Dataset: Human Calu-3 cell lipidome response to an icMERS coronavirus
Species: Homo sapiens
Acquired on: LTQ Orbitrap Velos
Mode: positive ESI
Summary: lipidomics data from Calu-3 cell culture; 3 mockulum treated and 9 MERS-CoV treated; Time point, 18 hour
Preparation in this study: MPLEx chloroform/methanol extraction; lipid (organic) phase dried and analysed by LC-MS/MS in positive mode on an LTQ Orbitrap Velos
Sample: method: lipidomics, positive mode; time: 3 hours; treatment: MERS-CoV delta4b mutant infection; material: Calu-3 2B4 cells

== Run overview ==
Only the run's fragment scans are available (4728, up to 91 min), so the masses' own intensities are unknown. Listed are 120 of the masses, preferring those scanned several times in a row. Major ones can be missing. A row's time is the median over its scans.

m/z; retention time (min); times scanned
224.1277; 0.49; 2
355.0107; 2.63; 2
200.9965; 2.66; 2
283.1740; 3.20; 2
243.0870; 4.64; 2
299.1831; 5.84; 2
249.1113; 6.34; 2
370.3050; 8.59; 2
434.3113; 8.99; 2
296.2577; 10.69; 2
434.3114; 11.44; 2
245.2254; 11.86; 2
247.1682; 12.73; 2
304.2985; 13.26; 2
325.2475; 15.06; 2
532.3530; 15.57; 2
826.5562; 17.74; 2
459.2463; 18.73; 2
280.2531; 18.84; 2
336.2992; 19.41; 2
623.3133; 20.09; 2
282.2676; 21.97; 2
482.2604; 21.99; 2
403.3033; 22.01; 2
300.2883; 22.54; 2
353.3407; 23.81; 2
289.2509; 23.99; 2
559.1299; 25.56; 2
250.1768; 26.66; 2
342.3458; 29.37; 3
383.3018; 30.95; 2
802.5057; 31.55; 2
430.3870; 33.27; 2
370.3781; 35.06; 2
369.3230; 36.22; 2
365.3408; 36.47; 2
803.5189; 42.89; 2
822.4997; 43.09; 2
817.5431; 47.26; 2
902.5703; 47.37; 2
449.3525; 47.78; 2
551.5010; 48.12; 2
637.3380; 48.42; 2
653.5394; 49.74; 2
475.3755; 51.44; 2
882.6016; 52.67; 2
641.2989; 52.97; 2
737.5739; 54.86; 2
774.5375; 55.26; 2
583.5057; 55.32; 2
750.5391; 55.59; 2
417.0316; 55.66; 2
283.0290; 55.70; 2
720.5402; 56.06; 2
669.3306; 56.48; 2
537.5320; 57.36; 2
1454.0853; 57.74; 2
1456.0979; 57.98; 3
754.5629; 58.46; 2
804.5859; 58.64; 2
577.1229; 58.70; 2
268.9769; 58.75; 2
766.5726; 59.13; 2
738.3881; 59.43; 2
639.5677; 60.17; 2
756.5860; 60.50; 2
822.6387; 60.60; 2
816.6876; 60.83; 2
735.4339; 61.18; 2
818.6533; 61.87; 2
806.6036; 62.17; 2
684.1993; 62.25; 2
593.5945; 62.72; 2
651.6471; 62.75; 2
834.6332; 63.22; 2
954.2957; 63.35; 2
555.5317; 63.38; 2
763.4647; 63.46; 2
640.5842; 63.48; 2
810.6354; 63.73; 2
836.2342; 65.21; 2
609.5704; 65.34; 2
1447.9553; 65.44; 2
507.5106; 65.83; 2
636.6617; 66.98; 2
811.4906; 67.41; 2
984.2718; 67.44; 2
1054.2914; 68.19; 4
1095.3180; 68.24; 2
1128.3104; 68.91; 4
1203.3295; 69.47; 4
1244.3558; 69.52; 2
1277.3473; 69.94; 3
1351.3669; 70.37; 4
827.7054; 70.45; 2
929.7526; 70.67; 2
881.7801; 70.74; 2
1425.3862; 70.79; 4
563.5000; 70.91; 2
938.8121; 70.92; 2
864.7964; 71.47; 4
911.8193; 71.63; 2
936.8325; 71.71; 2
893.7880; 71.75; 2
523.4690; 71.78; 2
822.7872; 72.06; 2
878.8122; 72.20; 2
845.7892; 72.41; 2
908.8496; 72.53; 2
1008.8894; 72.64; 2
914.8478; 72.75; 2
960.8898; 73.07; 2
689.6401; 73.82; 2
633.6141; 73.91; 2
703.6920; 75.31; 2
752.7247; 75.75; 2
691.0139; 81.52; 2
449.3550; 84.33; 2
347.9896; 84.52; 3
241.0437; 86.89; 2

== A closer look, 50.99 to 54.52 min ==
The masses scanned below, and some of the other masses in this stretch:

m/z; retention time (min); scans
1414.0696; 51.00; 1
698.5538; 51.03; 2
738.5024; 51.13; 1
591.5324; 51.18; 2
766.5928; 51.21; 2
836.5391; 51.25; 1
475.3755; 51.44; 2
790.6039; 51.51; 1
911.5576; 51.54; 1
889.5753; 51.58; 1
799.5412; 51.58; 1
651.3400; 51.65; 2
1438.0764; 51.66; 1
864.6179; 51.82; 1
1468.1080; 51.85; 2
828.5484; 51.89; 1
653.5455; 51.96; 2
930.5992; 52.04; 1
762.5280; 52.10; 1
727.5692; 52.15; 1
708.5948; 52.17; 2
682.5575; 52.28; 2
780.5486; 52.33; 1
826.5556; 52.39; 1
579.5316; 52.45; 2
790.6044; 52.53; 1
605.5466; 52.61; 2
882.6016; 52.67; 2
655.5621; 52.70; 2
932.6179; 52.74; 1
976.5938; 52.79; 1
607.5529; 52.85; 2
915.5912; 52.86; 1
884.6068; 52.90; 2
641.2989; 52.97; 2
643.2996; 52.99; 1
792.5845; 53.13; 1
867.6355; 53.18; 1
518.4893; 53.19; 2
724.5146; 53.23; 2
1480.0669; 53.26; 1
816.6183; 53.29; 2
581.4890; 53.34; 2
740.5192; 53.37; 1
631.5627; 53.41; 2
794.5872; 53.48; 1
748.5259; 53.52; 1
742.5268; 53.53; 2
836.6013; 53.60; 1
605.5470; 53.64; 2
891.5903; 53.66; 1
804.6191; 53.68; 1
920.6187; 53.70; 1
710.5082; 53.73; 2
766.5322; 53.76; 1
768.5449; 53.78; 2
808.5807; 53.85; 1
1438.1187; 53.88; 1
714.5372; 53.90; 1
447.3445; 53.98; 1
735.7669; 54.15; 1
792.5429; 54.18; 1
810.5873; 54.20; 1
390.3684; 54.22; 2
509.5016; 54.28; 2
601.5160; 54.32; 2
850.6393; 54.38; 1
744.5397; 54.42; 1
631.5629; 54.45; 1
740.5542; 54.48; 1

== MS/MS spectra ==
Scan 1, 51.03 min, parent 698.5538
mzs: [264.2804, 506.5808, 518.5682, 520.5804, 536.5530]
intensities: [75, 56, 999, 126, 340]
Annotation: Likely inorganic or metal-containing ion. This scan alone may not settle the call. Confidence 0.78.

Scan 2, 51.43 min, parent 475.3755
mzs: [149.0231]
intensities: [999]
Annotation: C30H51O4+; most likely C30H50O4 as [M+H]+. No structure assigned. Confidence 0.96. Class: Benzene and substituted derivatives.
Peak formulas, by exact mass:
- 149.0231 C8H5O3+

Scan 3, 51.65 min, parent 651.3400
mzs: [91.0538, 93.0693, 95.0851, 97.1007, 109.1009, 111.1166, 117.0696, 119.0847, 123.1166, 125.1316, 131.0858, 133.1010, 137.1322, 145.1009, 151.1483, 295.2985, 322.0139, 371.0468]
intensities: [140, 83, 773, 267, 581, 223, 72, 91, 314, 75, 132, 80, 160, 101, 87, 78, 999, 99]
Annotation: Small ions: 151.1483 C11H19+, 145.1009 C11H13+, 137.1322 C10H17+, 133.1010 C10H13+, 131.0858 C10H11+, 123.1166 C9H15+, 119.0847 C9H11+, 117.0696 C9H9+, 111.1166 C8H15+, 109.1009 C8H13+, 97.1007 C7H13+, 95.0851 C7H11+, 93.0693 C7H9+, 91.0538 C7H7+. Formula candidates: C40H47N2O6+, score 0.13. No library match.

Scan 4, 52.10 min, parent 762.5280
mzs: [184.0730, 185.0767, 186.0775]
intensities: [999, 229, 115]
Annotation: C40H77NO10P+; most likely C40H76NO10P as [M+H]+. No structure assigned. Confidence 0.97. Class: Glycerophospholipids.
Peak formulas, by exact mass:
- 184.0730 C5H15NO4P+

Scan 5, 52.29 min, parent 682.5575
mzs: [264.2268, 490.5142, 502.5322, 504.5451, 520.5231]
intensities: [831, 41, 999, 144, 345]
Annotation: Likely the lipid HexCer 34:1;O2 (C40H77NO8, [M+H-H2O]+). This scan alone may not settle the call. Confidence 0.78.
Peak formulas, by exact mass:
- 502.5322 C35H68N+ (C5H8O7 lost)

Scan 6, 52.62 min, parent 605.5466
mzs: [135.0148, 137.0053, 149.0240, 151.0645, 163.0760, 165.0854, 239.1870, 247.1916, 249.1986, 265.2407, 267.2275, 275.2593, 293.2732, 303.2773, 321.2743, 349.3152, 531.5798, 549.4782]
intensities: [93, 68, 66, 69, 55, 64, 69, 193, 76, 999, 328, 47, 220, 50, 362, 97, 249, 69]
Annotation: Best ion formula, uncertain: C39H73O4+. This scan alone may not settle the call. Some main peaks are unassigned, so the spectrum may be mixed.

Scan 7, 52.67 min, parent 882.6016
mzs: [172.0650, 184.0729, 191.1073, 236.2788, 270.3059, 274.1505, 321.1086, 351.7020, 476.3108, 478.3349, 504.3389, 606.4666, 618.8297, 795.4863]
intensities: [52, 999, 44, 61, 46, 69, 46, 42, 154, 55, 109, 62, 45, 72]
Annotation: Best ion formula, uncertain: C45H89NO13P+. Another ion of the same compound would help confirm this. Confidence 0.77.
Peak formulas, by exact mass:
- 476.3108 C28H44O6+•
- 321.1086 C13H22O7P+
- 191.1073 C12H15O2+
- 184.0729 C5H15NO4P+

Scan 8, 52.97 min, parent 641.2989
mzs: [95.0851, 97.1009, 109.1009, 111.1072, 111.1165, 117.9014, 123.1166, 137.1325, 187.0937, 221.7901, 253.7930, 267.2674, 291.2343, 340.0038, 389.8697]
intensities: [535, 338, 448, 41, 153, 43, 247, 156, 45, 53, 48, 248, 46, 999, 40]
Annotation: Small ions: 137.1325 C10H17+, 123.1166 C9H15+, 111.1165 C8H15+, 109.1009 C8H13+, 97.1009 C7H13+, 95.0851 C7H11+. No confident formula. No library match.

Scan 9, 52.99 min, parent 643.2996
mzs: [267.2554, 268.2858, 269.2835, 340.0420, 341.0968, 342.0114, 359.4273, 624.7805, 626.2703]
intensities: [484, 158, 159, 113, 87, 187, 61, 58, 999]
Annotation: Formula candidates: C38H44FN2O4S+, score 0.10. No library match.

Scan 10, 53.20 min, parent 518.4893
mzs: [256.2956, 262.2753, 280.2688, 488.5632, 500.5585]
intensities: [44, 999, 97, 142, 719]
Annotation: Ion formula C34H64NO2+; adduct and structure open. This scan alone may not settle the call. Some main peaks are unassigned, so the spectrum may be mixed.

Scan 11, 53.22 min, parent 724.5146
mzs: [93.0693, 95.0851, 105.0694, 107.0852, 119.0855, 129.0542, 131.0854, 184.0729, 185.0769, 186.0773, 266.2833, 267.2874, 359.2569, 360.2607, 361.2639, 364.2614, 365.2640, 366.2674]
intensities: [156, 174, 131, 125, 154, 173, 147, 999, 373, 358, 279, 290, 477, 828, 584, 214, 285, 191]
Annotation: Ion formula C41H73NO7P+; adduct and structure open. Confidence 0.93. Class: Glycerophospholipids. What was isolated is the M+2 isotope of that ion.

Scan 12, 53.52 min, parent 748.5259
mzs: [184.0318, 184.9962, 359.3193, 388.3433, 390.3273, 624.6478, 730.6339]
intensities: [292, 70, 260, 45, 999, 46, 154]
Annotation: Best ion formula, uncertain: C43H75NO7P+. This scan alone may not settle the call. Confidence 0.72.
Peak formulas, by exact mass:
- 388.3433 C22H46NO4+
- 359.3193 C24H41NO+•

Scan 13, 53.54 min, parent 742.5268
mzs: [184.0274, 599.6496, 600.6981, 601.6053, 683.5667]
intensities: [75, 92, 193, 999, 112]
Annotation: Best ion formula, uncertain: C41H75NO8P+. What was isolated is the M+2 isotope of that ion.

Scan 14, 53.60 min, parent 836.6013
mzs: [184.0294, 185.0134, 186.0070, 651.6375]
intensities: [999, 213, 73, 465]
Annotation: Best ion formula, uncertain: C48H85NO8P+. What was isolated is the M+2 isotope of that ion.

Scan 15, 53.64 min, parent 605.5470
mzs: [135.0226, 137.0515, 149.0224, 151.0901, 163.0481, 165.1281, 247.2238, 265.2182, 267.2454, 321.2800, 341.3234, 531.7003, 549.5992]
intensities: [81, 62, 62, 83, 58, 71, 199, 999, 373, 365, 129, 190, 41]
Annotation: Best ion formula, uncertain: C39H73O4+.

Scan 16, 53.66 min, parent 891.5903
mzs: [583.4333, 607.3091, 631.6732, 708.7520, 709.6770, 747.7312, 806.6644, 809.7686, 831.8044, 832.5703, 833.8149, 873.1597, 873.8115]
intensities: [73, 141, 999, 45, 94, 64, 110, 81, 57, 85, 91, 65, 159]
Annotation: Best ion formula, uncertain: C47H88O13P+. Another ion of the same compound would help confirm this. Confidence 0.67.
Peak formulas, by exact mass:
- 583.4333 C30H64O8P+

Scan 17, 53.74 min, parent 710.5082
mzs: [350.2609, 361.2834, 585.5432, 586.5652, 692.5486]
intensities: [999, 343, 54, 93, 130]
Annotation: Ion formula C40H73NO7P+; adduct and structure open. Confidence 0.97. Class: Glycerophospholipids. This scan alone may not settle the call.

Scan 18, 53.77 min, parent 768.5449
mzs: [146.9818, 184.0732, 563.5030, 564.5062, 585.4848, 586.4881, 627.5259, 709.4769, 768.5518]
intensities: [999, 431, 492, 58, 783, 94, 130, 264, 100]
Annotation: Best ion formula, uncertain: C41H80NNaO8P+. Confidence 0.74. Class: Glycerophospholipids.
Peak formulas, by exact mass:
- 768.5518 C41H80NNaO8P+ precursor
- 709.4769 C38H71NaO8P+ (C3H9N lost)
- 146.9818 C2H5NaO4P+

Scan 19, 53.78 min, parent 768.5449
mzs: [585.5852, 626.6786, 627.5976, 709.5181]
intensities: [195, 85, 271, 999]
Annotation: Best ion formula, uncertain: C41H80NNaO8P+. Confidence 0.73. Class: Glycerophospholipids. This scan alone may not settle the call.
Peak formulas, by exact mass:
- 709.5181 C41H74O7P+
- 585.5852 C40H75NO+•

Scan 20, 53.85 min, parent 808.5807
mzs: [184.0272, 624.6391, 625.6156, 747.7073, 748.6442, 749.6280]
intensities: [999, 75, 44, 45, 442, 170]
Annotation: Best ion formula, uncertain: C46H83NO8P+.

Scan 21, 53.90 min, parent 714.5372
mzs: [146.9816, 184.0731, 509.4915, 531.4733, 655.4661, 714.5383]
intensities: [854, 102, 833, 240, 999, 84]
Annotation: Likely the lipid PC O-30:0 (C38H78NO7P, [M+Na]+). Confidence 0.89.
Peak formulas, by exact mass:
- 714.5383 C38H78NNaO7P+ precursor
- 655.4661 C35H69NaO7P+ (C3H9N lost)
- 531.4733 C33H64NaO3+ (C5H14NO4P lost)
- 509.4915 C33H65O3+
- 146.9816 C2H5NaO4P+

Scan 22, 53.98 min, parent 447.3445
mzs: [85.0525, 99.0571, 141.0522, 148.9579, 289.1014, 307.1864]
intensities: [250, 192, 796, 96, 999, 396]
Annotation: Best ion formula, uncertain: C28H47O4+. This scan alone may not settle the call. Some main peaks are unassigned, so the spectrum may be mixed.

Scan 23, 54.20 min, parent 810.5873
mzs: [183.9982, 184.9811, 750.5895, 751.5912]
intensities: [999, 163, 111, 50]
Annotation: Best ion formula, uncertain: C46H83NO8P+. What was isolated is the M+2 isotope of that ion.

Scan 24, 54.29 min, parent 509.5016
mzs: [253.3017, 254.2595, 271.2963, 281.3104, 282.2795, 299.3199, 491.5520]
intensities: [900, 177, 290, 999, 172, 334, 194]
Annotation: Ion formula C32H65N2O2+; adduct and structure open. This scan alone may not settle the call.

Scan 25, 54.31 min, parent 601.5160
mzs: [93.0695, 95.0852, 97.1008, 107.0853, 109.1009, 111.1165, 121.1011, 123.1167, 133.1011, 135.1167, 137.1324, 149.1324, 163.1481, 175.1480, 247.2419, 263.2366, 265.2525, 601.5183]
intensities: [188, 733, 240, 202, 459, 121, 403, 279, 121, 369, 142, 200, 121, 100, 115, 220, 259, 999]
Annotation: C39H69O4+; most likely C39H70O5 as [M+H-H2O]+. No structure assigned. Confidence 0.84.
Peak formulas, by exact mass:
- 601.5183 C39H69O4+ precursor
- 265.2525 C18H33O+
- 263.2366 C18H31O+
- 247.2419 C18H31+
- 175.1480 C13H19+
- 163.1481 C12H19+
- 149.1324 C11H17+
- 137.1324 C10H17+
- 135.1167 C10H15+
- 133.1011 C10H13+
- 123.1167 C9H15+
- 121.1011 C9H13+
- 111.1165 C8H15+
- 109.1009 C8H13+
- 107.0853 C8H11+
- 97.1008 C7H13+
- 95.0852 C7H11+
- 93.0695 C7H9+

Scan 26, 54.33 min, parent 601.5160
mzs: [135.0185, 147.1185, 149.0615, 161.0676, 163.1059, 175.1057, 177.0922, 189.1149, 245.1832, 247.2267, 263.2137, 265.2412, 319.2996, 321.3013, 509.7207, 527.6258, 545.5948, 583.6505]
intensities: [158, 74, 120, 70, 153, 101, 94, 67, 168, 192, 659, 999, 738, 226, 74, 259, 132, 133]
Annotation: Best ion formula, uncertain: C39H69O4+. Some main peaks are unassigned, so the spectrum may be mixed.

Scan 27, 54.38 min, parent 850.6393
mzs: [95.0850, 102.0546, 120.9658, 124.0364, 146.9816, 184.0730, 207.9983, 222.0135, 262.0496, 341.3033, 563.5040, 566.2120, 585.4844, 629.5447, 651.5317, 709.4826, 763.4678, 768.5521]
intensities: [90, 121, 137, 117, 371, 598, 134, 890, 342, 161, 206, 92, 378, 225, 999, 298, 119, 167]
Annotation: Small ions: 102.0546 C4H8NO2+, 95.0850 C7H11+. No confident formula. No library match.

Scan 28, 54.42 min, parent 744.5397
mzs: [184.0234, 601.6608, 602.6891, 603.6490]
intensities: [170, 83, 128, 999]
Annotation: Best ion formula, uncertain: C41H77NO8P+. What was isolated is the M+2 isotope of that ion.

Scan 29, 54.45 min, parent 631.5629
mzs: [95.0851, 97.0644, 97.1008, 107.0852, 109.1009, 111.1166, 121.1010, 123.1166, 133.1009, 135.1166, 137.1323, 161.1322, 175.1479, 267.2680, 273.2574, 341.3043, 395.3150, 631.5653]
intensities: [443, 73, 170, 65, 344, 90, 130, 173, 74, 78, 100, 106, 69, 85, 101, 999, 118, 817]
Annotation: C41H75O4+; most likely C41H76O5 as [M+H-H2O]+. No structure assigned. Confidence 0.91. Class: Glycerolipids.
Peak formulas, by exact mass:
- 631.5653 C41H75O4+ precursor
- 395.3150 C24H43O4+
- 341.3043 C21H41O3+
- 273.2574 C20H33+
- 267.2680 C18H35O+
- 175.1479 C13H19+
- 161.1322 C12H17+
- 137.1323 C10H17+
- 135.1166 C10H15+
- 133.1009 C10H13+
- 123.1166 C9H15+
- 121.1010 C9H13+
- 111.1166 C8H15+
- 109.1009 C8H13+
- 107.0852 C8H11+
- 97.1008 C7H13+
- 97.0644 C6H9O+
- 95.0851 C7H11+

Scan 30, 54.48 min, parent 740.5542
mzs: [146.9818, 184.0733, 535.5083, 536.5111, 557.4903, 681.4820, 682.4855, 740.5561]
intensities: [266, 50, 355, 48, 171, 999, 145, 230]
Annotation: A weak lead: PC O-32:1, C40H80NO7P, [M+Na]+. Confidence 0.54.
Peak formulas, by exact mass:
- 740.5561 C40H80NNaO7P+ precursor
- 681.4820 C37H71NaO7P+ (C3H9N lost)
- 535.5083 C35H67O3+
- 146.9818 C2H5NaO4P+

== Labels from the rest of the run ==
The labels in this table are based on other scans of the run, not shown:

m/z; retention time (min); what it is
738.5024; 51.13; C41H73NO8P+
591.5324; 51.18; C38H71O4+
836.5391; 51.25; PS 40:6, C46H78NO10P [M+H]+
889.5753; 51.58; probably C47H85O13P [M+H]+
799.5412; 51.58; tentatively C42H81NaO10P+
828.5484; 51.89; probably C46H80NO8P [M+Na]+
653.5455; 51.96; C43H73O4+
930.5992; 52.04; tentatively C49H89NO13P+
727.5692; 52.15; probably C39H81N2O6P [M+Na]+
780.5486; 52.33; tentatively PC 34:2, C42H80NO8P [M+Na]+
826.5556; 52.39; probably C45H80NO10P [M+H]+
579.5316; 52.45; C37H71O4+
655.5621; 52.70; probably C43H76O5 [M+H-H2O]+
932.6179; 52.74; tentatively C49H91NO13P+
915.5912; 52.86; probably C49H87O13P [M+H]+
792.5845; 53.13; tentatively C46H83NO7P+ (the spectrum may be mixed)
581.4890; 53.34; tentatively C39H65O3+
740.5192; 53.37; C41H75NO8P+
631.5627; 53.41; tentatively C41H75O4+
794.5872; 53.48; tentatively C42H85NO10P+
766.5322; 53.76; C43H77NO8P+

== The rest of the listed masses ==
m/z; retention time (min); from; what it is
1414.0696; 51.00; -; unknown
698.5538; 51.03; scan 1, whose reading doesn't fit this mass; unknown
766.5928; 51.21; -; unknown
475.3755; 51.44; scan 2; probably C30H50O4 [M+H]+
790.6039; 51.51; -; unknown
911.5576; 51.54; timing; probably [M+Na]+ of the molecule that gives 889.5753 (C47H85O13P)
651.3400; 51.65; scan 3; unknown
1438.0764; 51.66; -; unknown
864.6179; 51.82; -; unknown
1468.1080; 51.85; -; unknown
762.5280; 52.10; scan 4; probably C40H76NO10P [M+H]+
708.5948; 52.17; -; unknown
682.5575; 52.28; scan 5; likely HexCer 34:1;O2, C40H77NO8 [M+H-H2O]+
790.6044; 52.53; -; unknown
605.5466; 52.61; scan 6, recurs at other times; tentatively C39H73O4+ (the spectrum may be mixed) (perhaps background, or a peak's tail)
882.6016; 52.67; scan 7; tentatively C45H89NO13P+
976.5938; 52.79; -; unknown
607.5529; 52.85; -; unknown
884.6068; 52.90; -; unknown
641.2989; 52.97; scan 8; unknown
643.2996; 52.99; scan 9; unknown
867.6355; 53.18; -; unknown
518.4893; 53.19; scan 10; probably C34H64NO2+ (the spectrum may be mixed)
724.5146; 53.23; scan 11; perhaps an isotope peak of C41H73NO7P+
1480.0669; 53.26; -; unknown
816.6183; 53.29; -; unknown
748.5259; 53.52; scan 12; tentatively C43H75NO7P+
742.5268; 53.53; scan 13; perhaps an isotope peak of C41H75NO8P+
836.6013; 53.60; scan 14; perhaps an isotope peak of C48H85NO8P+
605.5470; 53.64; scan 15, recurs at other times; tentatively C39H73O4+ (perhaps background, or a peak's tail)
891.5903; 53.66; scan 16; tentatively C47H88O13P+
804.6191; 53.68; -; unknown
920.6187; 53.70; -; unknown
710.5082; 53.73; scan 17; probably C40H73NO7P+
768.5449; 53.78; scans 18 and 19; tentatively C41H80NNaO8P+
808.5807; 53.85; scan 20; tentatively C46H83NO8P+
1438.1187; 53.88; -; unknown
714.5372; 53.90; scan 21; likely PC O-30:0, C38H78NO7P [M+Na]+
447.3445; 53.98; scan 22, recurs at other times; tentatively C28H47O4+ (the spectrum may be mixed) (perhaps background, or a peak's tail)
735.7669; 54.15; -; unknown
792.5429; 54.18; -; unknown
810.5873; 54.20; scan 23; perhaps an isotope peak of C46H83NO8P+
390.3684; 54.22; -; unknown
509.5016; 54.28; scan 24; probably C32H65N2O2+
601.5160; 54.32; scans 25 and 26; probably C39H70O5 [M+H-H2O]+
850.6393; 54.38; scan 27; unknown
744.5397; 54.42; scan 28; perhaps an isotope peak of C41H77NO8P+
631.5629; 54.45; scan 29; probably C41H76O5 [M+H-H2O]+
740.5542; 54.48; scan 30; tentatively PC O-32:1, C40H80NO7P [M+Na]+

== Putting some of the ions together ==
- At 51.58 min, 2 masses probably come from one molecule, C47H85O13P: 889.5753 [M+H]+ and 911.5576 [M+Na]+.